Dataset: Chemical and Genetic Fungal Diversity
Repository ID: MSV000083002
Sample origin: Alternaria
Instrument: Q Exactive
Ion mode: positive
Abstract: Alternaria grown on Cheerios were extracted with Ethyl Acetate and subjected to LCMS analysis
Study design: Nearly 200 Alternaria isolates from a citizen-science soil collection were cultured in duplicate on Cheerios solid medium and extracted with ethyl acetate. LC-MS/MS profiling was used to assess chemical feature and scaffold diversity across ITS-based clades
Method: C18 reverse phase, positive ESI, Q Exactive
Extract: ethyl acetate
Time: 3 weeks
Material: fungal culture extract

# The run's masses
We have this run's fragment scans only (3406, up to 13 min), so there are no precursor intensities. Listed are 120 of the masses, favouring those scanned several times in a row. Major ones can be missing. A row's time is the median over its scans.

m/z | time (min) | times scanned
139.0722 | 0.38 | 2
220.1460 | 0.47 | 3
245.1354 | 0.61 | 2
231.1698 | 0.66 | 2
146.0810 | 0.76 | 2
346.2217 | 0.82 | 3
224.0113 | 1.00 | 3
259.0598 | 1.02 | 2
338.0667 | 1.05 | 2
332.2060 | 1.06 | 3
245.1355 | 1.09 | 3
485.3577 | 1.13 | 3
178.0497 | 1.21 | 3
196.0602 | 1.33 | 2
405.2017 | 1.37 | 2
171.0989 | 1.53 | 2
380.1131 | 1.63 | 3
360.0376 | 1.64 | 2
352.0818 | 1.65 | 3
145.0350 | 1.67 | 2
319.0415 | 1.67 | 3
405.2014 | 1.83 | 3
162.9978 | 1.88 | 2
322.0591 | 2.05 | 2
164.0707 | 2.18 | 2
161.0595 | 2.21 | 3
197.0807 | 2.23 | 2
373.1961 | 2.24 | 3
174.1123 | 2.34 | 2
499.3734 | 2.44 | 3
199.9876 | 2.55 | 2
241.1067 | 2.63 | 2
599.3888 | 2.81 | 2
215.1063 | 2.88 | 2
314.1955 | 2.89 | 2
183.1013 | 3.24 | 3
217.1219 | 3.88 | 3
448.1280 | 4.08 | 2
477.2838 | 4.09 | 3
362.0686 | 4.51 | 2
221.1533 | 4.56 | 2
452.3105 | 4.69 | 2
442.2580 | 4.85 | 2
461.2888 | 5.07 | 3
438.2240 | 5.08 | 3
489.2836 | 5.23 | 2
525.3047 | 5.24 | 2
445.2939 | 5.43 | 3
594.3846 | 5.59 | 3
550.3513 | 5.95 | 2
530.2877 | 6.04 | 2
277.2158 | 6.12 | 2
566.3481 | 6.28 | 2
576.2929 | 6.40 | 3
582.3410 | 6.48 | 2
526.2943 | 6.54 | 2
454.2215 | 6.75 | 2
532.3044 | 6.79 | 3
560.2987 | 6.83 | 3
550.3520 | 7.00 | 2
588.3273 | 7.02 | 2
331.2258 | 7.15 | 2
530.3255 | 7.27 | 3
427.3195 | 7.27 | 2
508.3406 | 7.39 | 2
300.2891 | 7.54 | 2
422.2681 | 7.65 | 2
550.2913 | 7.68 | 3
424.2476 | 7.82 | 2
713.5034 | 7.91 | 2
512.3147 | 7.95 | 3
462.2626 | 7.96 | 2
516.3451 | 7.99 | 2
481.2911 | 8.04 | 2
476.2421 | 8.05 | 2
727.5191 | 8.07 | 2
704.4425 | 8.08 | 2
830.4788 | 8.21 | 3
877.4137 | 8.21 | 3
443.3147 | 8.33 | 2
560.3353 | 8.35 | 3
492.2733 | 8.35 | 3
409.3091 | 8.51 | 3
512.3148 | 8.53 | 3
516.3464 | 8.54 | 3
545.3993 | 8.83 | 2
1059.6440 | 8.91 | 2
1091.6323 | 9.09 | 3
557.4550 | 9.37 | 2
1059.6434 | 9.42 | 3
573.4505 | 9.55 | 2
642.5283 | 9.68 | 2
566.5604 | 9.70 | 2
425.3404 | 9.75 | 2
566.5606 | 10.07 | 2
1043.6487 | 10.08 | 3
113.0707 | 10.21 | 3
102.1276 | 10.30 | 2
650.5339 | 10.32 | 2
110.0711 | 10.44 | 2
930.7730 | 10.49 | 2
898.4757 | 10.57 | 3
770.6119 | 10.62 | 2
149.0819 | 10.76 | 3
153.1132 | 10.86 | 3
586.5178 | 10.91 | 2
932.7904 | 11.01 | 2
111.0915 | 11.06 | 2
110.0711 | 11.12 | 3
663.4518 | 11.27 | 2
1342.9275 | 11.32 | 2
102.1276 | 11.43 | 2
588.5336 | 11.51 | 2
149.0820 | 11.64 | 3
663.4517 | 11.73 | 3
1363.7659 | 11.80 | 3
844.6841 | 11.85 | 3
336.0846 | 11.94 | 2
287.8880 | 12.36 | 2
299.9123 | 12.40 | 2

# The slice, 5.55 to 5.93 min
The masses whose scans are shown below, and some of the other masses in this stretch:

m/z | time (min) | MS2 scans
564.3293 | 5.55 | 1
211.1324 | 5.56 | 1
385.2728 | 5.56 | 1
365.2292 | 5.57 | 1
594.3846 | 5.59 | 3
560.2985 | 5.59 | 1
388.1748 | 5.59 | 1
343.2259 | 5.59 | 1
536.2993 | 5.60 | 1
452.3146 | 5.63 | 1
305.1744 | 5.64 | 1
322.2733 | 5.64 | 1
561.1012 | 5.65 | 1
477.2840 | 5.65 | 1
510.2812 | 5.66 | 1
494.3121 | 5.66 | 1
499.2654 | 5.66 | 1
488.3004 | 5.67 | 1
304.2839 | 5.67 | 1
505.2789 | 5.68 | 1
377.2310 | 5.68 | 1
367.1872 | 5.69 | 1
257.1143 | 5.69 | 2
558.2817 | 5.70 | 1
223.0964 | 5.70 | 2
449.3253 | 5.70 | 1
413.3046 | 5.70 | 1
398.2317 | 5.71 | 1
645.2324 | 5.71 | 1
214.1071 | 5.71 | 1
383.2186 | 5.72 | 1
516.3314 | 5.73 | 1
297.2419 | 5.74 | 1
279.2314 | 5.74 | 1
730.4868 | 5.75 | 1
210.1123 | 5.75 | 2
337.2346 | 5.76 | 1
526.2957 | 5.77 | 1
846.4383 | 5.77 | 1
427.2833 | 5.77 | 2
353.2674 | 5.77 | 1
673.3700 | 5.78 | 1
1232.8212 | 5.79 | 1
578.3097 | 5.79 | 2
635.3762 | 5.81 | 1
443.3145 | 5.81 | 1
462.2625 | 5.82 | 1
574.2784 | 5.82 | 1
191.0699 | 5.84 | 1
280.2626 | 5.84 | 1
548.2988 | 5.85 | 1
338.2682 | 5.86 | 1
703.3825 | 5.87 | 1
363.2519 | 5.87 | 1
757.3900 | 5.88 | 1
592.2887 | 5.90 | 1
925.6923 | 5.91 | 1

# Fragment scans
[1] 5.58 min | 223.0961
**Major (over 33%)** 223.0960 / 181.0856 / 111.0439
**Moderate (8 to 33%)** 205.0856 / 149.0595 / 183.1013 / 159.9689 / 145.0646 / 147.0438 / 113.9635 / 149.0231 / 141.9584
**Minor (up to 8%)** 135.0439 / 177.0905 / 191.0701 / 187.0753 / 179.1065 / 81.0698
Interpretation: Ion formula C12H15O4+; adduct and structure open.
Annotated peaks: m/z 223.0960 C12H15O4+ (precursor); m/z 205.0856 C12H13O3+ loss of H2O; m/z 191.0701 C11H11O3+ loss of CH4O; m/z 187.0753 C12H11O2+ loss of 2 H2O; m/z 181.0856 C10H13O3+ loss of C2H2O; m/z 179.1065 C11H15O2+ loss of CO2; m/z 177.0905 C11H13O2+ loss of CH2O2; m/z 149.0595 C9H9O2+ loss of C3H6O2; m/z 149.0231 C8H5O3+ loss of C4H10O; m/z 147.0438 C9H7O2+ loss of C3H8O2; m/z 145.0646 C10H9O+ loss of C2H6O3; m/z 135.0439 C8H7O2+ loss of C4H8O2; m/z 111.0439 C6H7O2+; m/z 81.0698 C6H9+

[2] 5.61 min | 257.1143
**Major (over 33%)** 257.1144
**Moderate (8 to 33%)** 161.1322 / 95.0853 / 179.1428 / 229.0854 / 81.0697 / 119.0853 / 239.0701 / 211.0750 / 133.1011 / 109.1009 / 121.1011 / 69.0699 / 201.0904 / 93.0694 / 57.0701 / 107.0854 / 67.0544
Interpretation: Ion formula C14H18NaO3+; adduct and structure open. Another ion of the same compound would help confirm this.
Annotated peaks: m/z 257.1144 C14H18NaO3+ (precursor); m/z 201.0904 C13H13O2+; m/z 161.1322 C12H17+ loss of C2HNaO3; m/z 133.1011 C10H13+; m/z 119.0853 C9H11+; m/z 109.1009 C8H13+; m/z 107.0854 C8H11+; m/z 95.0853 C7H11+; m/z 93.0694 C7H9+; m/z 81.0697 C6H9+; m/z 69.0699 C5H9+; m/z 67.0544 C5H7+; m/z 57.0701 C4H9+

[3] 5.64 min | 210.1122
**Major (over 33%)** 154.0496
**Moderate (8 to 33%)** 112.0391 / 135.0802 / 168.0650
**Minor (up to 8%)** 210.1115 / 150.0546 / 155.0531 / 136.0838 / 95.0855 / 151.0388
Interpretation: Ion formula C11H16NO3+; adduct and structure open.
Annotated peaks: m/z 210.1115 C11H16NO3+ (precursor); m/z 168.0650 C8H10NO3+ loss of C3H6; m/z 154.0496 C7H8NO3+ loss of C4H8; m/z 150.0546 C8H8NO2+ loss of C3H8O; m/z 135.0802 C9H11O+ loss of C2H5NO2; m/z 112.0391 C5H6NO2+ loss of C6H10O

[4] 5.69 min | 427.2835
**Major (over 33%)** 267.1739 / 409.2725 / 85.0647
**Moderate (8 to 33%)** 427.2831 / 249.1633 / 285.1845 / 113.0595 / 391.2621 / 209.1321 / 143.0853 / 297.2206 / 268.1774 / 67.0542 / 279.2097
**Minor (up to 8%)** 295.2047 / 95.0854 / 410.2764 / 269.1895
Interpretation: Ion formula C27H39O4+; adduct and structure open. Likely class: Steroids and steroid derivatives.
Annotated peaks: m/z 427.2831 C27H39O4+ (precursor); m/z 409.2725 C27H37O3+ loss of H2O; m/z 391.2621 C27H35O2+ loss of 2 H2O; m/z 297.2206 C21H29O+; m/z 295.2047 C21H27O+; m/z 285.1845 C19H25O2+; m/z 279.2097 C21H27+; m/z 269.1895 C19H25O+; m/z 267.1739 C19H23O+; m/z 249.1633 C19H21+; m/z 209.1321 C16H17+; m/z 143.0853 C11H11+; m/z 113.0595 C6H9O2+; m/z 95.0854 C7H11+; m/z 85.0647 C5H9O+; m/z 67.0542 C5H7+

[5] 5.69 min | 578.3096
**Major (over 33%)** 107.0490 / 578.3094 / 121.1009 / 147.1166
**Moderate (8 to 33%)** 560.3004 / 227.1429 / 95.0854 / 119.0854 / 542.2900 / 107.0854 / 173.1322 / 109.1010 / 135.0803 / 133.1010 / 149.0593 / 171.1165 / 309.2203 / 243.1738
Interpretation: Losses from the precursor: H2O to 560.3004, 2 H2O to 542.2900. Formula candidates: C34H44NO7+, score 0.87. If C34H44NO7+: fragment formulas: 560.3004 C34H42NO6+, 542.2900 C34H40NO5+, 309.2203 C22H29O+, 243.1738 C17H23O+, 227.1429 C16H19O+, 173.1322 C13H17+, 171.1165 C13H15+, 149.0593 C9H9O2+, 147.1166 C11H15+, 135.0803 C9H11O+, 133.1010 C10H13+, 119.0854 C9H11+, 109.1010 C8H13+, 107.0854 C8H11+, 107.0490 C7H7O+, 95.0854 C7H11+. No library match.

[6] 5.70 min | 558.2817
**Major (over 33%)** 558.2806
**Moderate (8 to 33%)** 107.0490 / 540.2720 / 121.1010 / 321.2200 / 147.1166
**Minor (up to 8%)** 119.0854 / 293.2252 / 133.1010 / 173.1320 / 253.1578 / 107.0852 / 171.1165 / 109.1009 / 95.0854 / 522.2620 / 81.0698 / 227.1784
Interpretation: Losses from the precursor: H2O to 540.2720, 2 H2O to 522.2620. Formula candidates: C27H45NO9P+, score 0.61; C34H40NO6+, score 0.22; C32H41NNaO6+, score 0.09. If C27H45NO9P+: fragments: 540.2720 C27H43NO8P+, 522.2620 C27H41NO7P+, 293.2252 C22H29+, 253.1578 C18H21O+, 227.1784 C17H23+, 173.1320 C13H17+, 171.1165 C13H15+, 147.1166 C11H15+, 133.1010 C10H13+, 119.0854 C9H11+, 109.1009 C8H13+, 107.0852 C8H11+, 107.0490 C7H7O+, 95.0854 C7H11+, 81.0698 C6H9+. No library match.

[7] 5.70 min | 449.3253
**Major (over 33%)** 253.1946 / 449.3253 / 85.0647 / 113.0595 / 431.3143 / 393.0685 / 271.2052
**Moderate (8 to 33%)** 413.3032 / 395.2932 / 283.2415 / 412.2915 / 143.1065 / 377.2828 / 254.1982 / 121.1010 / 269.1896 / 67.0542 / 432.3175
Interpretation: Tentative composition C27H45O5+.
Annotated peaks: m/z 449.3253 C27H45O5+ (precursor); m/z 431.3143 C27H43O4+ loss of H2O; m/z 413.3032 C27H41O3+ loss of 2 H2O; m/z 395.2932 C27H39O2+ loss of 3 H2O; m/z 377.2828 C27H37O+; m/z 283.2415 C21H31+; m/z 271.2052 C19H27O+; m/z 143.1065 C8H15O2+; m/z 113.0595 C6H9O2+; m/z 85.0647 C5H9O+; m/z 67.0542 C5H7+

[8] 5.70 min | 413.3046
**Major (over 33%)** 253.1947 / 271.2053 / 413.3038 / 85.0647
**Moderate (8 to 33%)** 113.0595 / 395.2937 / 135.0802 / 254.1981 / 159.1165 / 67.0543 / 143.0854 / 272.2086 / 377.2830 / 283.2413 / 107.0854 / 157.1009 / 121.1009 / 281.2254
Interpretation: Ion formula C27H41O3+; adduct and structure open. Likely class: Steroids and steroid derivatives.
Annotated peaks: m/z 413.3038 C27H41O3+ (precursor); m/z 395.2937 C27H39O2+ loss of H2O; m/z 377.2830 C27H37O+ loss of 2 H2O; m/z 283.2413 C21H31+; m/z 281.2254 C21H29+; m/z 271.2053 C19H27O+; m/z 253.1947 C19H25+; m/z 159.1165 C12H15+; m/z 157.1009 C12H13+; m/z 143.0854 C11H11+; m/z 135.0802 C9H11O+; m/z 113.0595 C6H9O2+; m/z 107.0854 C8H11+; m/z 85.0647 C5H9O+; m/z 67.0543 C5H7+

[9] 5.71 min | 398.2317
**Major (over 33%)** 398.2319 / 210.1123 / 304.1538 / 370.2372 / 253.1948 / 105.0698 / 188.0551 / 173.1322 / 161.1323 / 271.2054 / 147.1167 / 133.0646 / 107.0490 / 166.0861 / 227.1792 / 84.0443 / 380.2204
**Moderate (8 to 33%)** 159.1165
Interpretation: Likely formula C24H31NO4 ([M+H]+, ion C24H32NO4+).
Structure candidates for C24H31NO4 [M+H]+, most likely first: Altercrasin E, CC=CC1C=C2C=CC3CC(C)CCC3C2(C)C(=O)C12C(=O)NC(C(C)O)C2=O (0.10); CC=CC=CC1C=CC2CC(C)C=CC2C1(C)C(O)=C1C(=O)NC(C(C)O)C1=O (in silico) (0.10); none of these (0.80)
Annotated peaks: m/z 398.2319 C24H32NO4+ (precursor); m/z 380.2204 C24H30NO3+ loss of H2O; m/z 370.2372 C23H32NO3+ loss of CO; m/z 304.1538 C17H22NO4+ loss of C7H10; m/z 271.2054 C19H27O+; m/z 253.1948 C19H25+; m/z 227.1792 C17H23+; m/z 210.1123 C11H16NO3+; m/z 173.1322 C13H17+; m/z 166.0861 C9H12NO2+; m/z 161.1323 C12H17+; m/z 159.1165 C12H15+; m/z 147.1167 C11H15+; m/z 133.0646 C9H9O+; m/z 107.0490 C7H7O+; m/z 105.0698 C8H9+; m/z 84.0443 C4H6NO+

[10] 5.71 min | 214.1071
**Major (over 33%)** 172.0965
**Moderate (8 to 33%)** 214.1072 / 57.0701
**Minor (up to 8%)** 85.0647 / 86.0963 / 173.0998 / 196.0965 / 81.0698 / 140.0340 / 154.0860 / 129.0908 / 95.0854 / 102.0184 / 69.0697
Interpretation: Ion formula C10H16NO4+; adduct and structure open.
Annotated peaks: m/z 214.1072 C10H16NO4+ (precursor); m/z 196.0965 C10H14NO3+ loss of H2O; m/z 172.0965 C8H14NO3+ loss of C2H2O; m/z 86.0963 C5H12N+; m/z 85.0647 C5H9O+; m/z 57.0701 C4H9+

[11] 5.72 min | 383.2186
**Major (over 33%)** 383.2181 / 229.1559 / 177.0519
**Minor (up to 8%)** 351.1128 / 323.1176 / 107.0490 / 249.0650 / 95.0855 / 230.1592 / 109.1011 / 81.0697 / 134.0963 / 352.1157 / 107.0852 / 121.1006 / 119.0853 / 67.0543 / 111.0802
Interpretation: Likely formula C22H32O4 ([M+Na]+, ion C22H32NaO4+). Likely class: Prenol lipids. This scan alone may not settle the call.
Annotated peaks: m/z 383.2181 C22H32NaO4+ (precursor); m/z 229.1559 C14H22NaO+; m/z 177.0519 C8H10NaO3+; m/z 119.0853 C9H11+; m/z 111.0802 C7H11O+; m/z 109.1011 C8H13+; m/z 107.0852 C8H11+; m/z 107.0490 C7H7O+; m/z 95.0855 C7H11+; m/z 81.0697 C6H9+; m/z 67.0543 C5H7+

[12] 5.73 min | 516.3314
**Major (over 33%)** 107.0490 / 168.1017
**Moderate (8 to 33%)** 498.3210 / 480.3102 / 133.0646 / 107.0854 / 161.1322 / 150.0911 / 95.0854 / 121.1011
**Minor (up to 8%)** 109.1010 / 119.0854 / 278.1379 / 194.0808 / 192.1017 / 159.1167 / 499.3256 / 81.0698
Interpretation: Ion formula C30H46NO6+; adduct and structure open.
Annotated peaks: m/z 498.3210 C30H44NO5+ loss of H2O; m/z 480.3102 C30H42NO4+ loss of 2 H2O; m/z 278.1379 C15H20NO4+; m/z 194.0808 C10H12NO3+; m/z 192.1017 C11H14NO2+; m/z 168.1017 C9H14NO2+; m/z 161.1322 C12H17+; m/z 159.1167 C12H15+; m/z 150.0911 C9H12NO+; m/z 133.0646 C9H9O+; m/z 119.0854 C9H11+; m/z 109.1010 C8H13+; m/z 107.0854 C8H11+; m/z 107.0490 C7H7O+; m/z 95.0854 C7H11+; m/z 81.0698 C6H9+

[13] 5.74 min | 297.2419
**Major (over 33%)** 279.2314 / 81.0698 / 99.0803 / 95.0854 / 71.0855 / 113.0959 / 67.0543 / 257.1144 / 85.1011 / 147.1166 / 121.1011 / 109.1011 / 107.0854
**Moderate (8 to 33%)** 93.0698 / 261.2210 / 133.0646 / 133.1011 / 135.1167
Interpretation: Ion formula C18H33O3+; adduct and structure open.
Annotated peaks: m/z 279.2314 C18H31O2+ loss of H2O; m/z 261.2210 C18H29O+ loss of 2 H2O; m/z 147.1166 C11H15+; m/z 135.1167 C10H15+; m/z 133.1011 C10H13+; m/z 133.0646 C9H9O+; m/z 113.0959 C7H13O+; m/z 109.1011 C8H13+; m/z 107.0854 C8H11+; m/z 99.0803 C6H11O+; m/z 95.0854 C7H11+; m/z 93.0698 C7H9+; m/z 85.1011 C6H13+; m/z 81.0698 C6H9+; m/z 71.0855 C5H11+; m/z 67.0543 C5H7+

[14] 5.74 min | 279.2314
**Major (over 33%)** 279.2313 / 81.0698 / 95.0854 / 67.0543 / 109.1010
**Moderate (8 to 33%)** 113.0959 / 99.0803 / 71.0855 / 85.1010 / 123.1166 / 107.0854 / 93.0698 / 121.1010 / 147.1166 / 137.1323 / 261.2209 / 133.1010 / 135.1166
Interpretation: Ion formula C18H31O2+; adduct and structure open. Likely class: Fatty Acyls.
Annotated peaks: m/z 279.2313 C18H31O2+ (precursor); m/z 261.2209 C18H29O+ loss of H2O; m/z 147.1166 C11H15+; m/z 137.1323 C10H17+; m/z 135.1166 C10H15+; m/z 133.1010 C10H13+; m/z 123.1166 C9H15+; m/z 113.0959 C7H13O+; m/z 109.1010 C8H13+; m/z 107.0854 C8H11+; m/z 99.0803 C6H11O+; m/z 95.0854 C7H11+; m/z 93.0698 C7H9+; m/z 85.1010 C6H13+; m/z 81.0698 C6H9+; m/z 71.0855 C5H11+; m/z 67.0543 C5H7+

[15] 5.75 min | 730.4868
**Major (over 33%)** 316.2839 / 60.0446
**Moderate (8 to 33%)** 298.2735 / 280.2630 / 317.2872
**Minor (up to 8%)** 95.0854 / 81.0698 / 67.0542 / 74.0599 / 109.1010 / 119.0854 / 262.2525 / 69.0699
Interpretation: Formula candidates: C42H68NO9+, score 0.72. If right, neutral C42H67NO9, [M+H]+. If C42H68NO9+: fragment formulas: 316.2839 C18H38NO3+, 298.2735 C18H36NO2+, 280.2630 C18H34NO+, 95.0854 C7H11+, 60.0446 C2H6NO+. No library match.

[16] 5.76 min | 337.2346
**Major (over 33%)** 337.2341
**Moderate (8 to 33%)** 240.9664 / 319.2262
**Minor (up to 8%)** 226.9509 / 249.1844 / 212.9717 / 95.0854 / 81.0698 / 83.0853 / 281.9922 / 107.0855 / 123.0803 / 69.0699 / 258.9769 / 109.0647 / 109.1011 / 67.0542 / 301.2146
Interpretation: Tentative composition C18H34NaO4+. This scan alone may not settle the call.

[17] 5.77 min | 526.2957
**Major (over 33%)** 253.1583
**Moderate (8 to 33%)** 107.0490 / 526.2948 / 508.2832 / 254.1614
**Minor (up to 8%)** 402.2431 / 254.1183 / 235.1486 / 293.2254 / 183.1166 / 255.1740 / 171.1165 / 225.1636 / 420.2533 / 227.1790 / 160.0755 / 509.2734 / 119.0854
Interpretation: Tentative composition C34H40NO4+.
Annotated peaks: m/z 526.2948 C34H40NO4+ (precursor); m/z 508.2832 C34H38NO3+ loss of H2O; m/z 402.2431 C27H32NO2+; m/z 293.2254 C22H29+; m/z 255.1740 C18H23O+; m/z 253.1583 C18H21O+; m/z 235.1486 C18H19+; m/z 183.1166 C14H15+; m/z 171.1165 C13H15+; m/z 107.0490 C7H7O+

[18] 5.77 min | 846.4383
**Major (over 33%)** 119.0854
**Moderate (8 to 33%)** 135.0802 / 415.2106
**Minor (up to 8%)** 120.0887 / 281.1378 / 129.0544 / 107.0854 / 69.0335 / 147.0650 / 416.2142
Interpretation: [2M+NH4]+ of C24H30O6; a weak lead is Dimethyldibenzylidene sorbitol, Cc1ccc(C2OC3COC(c4ccc(C)c(C)c4)OC3C(C(O)CO)O2)cc1C or something close to it. Another ion of the same compound would help confirm this.
Annotated peaks: m/z 415.2106 C24H31O6+; m/z 281.1378 C15H21O5+; m/z 135.0802 C9H11O+; m/z 119.0854 C9H11+

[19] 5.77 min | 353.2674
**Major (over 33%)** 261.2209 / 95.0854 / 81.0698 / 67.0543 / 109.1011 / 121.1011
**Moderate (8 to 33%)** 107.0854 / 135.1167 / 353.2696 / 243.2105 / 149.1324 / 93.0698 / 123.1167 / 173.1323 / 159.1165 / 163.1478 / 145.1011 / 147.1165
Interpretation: [M+H]+ of MG 18:3, C21H36O4.
Annotated peaks: m/z 353.2696 C21H37O4+ (precursor); m/z 261.2209 C18H29O+ loss of C3H8O3; m/z 243.2105 C18H27+; m/z 173.1323 C13H17+; m/z 163.1478 C12H19+; m/z 159.1165 C12H15+; m/z 149.1324 C11H17+; m/z 147.1165 C11H15+; m/z 145.1011 C11H13+; m/z 135.1167 C10H15+; m/z 123.1167 C9H15+; m/z 109.1011 C8H13+; m/z 107.0854 C8H11+; m/z 95.0854 C7H11+; m/z 93.0698 C7H9+; m/z 81.0698 C6H9+; m/z 67.0543 C5H7+

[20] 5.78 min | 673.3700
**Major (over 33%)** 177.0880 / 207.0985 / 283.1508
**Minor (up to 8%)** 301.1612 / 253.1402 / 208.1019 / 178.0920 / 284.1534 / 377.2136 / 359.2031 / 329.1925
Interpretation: Formula candidates: C39H54NaO8+, score 0.31. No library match.

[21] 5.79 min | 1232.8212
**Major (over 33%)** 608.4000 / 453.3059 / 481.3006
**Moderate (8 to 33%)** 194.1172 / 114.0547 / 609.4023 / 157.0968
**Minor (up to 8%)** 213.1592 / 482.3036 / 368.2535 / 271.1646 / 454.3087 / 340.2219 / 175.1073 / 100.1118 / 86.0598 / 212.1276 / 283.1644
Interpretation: Likely formula C31H53N5O7 ([2M+NH4]+, ion C62H110N11O14+). Likely class: Peptidomimetics. Another ion of the same compound would help confirm this.
Annotated peaks: m/z 368.2535 C19H34N3O4+; m/z 340.2219 C17H30N3O4+; m/z 271.1646 C13H23N2O4+; m/z 213.1592 C11H21N2O2+; m/z 212.1276 C11H18NO3+; m/z 194.1172 C11H16NO2+; m/z 175.1073 C7H15N2O3+; m/z 157.0968 C7H13N2O2+; m/z 114.0547 C5H8NO2+; m/z 100.1118 C6H14N+; m/z 86.0598 C4H8NO+

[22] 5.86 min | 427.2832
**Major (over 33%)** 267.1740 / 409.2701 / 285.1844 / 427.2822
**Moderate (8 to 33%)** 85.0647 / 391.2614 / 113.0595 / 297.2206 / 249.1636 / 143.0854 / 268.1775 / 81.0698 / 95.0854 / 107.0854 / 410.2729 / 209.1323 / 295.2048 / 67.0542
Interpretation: Ion formula C27H39O4+; adduct and structure open. Likely class: Steroids and steroid derivatives.
Annotated peaks: m/z 427.2822 C27H39O4+ (precursor); m/z 391.2614 C27H35O2+ loss of 2 H2O; m/z 297.2206 C21H29O+; m/z 295.2048 C21H27O+; m/z 285.1844 C19H25O2+; m/z 267.1740 C19H23O+; m/z 249.1636 C19H21+; m/z 209.1323 C16H17+; m/z 143.0854 C11H11+; m/z 113.0595 C6H9O2+; m/z 107.0854 C8H11+; m/z 95.0854 C7H11+; m/z 85.0647 C5H9O+; m/z 81.0698 C6H9+; m/z 67.0542 C5H7+

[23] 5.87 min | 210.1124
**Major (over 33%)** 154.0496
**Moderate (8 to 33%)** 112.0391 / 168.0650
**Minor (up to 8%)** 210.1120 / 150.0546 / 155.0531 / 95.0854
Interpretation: Likely formula C11H15NO3 ([M+H]+, ion C11H16NO3+).
Annotated peaks: m/z 210.1120 C11H16NO3+ (precursor); m/z 168.0650 C8H10NO3+ loss of C3H6; m/z 154.0496 C7H8NO3+ loss of C4H8; m/z 150.0546 C8H8NO2+ loss of C3H8O; m/z 112.0391 C5H6NO2+ loss of C6H10O

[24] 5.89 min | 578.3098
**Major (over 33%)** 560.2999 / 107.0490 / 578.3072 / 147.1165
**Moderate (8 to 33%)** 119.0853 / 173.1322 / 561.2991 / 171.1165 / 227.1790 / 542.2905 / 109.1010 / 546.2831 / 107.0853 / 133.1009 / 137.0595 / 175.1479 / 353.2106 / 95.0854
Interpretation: Precursor ion composition C34H44NO7+; no structure assigned.
Annotated peaks: m/z 578.3072 C34H44NO7+ (precursor); m/z 560.2999 C34H42NO6+ loss of H2O; m/z 546.2831 C33H40NO6+ loss of CH4O; m/z 542.2905 C34H40NO5+ loss of 2 H2O; m/z 353.2106 C23H29O3+; m/z 227.1790 C17H23+; m/z 175.1479 C13H19+; m/z 173.1322 C13H17+; m/z 171.1165 C13H15+; m/z 147.1165 C11H15+; m/z 137.0595 C8H9O2+; m/z 133.1009 C10H13+; m/z 119.0853 C9H11+; m/z 109.1010 C8H13+; m/z 107.0853 C8H11+; m/z 107.0490 C7H7O+; m/z 95.0854 C7H11+

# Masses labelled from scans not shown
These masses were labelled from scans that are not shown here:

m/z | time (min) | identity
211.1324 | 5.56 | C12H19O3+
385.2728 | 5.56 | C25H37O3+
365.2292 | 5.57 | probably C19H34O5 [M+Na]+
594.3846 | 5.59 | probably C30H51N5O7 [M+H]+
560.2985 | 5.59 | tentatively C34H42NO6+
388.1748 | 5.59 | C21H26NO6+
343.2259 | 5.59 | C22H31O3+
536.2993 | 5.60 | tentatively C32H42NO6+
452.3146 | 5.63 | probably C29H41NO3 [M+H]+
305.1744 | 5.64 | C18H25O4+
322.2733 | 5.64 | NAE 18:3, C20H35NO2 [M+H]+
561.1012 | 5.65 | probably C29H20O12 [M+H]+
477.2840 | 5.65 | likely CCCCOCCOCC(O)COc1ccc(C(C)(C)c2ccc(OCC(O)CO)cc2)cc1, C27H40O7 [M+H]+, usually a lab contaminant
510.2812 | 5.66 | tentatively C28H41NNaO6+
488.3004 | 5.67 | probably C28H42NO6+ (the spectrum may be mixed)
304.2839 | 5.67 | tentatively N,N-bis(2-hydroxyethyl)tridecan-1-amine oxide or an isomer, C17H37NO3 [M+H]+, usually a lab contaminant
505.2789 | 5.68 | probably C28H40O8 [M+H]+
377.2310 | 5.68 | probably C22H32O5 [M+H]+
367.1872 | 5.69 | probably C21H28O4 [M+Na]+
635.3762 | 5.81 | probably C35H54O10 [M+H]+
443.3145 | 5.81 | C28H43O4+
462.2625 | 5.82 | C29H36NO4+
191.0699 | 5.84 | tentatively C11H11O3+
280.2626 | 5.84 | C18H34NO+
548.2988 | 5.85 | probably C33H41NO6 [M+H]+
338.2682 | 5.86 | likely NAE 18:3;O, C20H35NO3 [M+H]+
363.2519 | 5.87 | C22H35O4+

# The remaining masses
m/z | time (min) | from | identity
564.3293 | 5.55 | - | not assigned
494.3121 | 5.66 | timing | probably [M+NH4]+ of the molecule that gives 477.2840 (C27H40O7), usually a lab contaminant
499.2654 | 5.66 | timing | probably [M+Na]+ of the molecule that gives 477.2840 (C27H40O7), usually a lab contaminant
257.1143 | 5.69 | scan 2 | probably C14H18NaO3+
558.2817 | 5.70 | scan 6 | not assigned
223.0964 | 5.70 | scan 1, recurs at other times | C12H15O4+ (perhaps background, or a peak's tail)
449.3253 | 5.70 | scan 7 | tentatively C27H45O5+
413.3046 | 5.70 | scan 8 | C27H41O3+
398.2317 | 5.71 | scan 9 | probably C24H31NO4 [M+H]+
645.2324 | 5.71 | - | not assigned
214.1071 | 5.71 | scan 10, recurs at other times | C10H16NO4+ (perhaps background, or a peak's tail)
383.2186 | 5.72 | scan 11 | probably C22H32O4 [M+Na]+
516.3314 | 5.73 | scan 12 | C30H46NO6+
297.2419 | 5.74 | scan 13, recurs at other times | C18H33O3+ (perhaps background, or a peak's tail)
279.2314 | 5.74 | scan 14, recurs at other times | C18H31O2+ (perhaps background, or a peak's tail)
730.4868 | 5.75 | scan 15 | not assigned
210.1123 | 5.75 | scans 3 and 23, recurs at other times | probably C11H15NO3 [M+H]+ (perhaps background, or a peak's tail)
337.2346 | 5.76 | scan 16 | tentatively C18H34NaO4+
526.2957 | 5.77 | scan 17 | tentatively C34H40NO4+
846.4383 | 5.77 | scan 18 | tentatively Dimethyldibenzylidene sorbitol or an isomer, C24H30O6 [2M+NH4]+
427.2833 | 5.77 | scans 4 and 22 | C27H39O4+
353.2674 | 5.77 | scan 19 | MG 18:3, C21H36O4 [M+H]+
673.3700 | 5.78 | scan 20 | not assigned
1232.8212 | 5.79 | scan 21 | probably C31H53N5O7 [2M+NH4]+
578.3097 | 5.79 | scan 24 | C34H44NO7+
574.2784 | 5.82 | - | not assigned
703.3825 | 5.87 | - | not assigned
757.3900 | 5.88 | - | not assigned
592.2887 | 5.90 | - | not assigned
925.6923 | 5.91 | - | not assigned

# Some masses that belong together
- At 5.65 min, 3 masses probably come from one molecule, likely CCCCOCCOCC(O)COc1ccc(C(C)(C)c2ccc(OCC(O)CO)cc2)cc1 (C27H40O7), usually a lab contaminant: 477.2840 [M+H]+, 499.2654 [M+Na]+ and 494.3121 [M+NH4]+.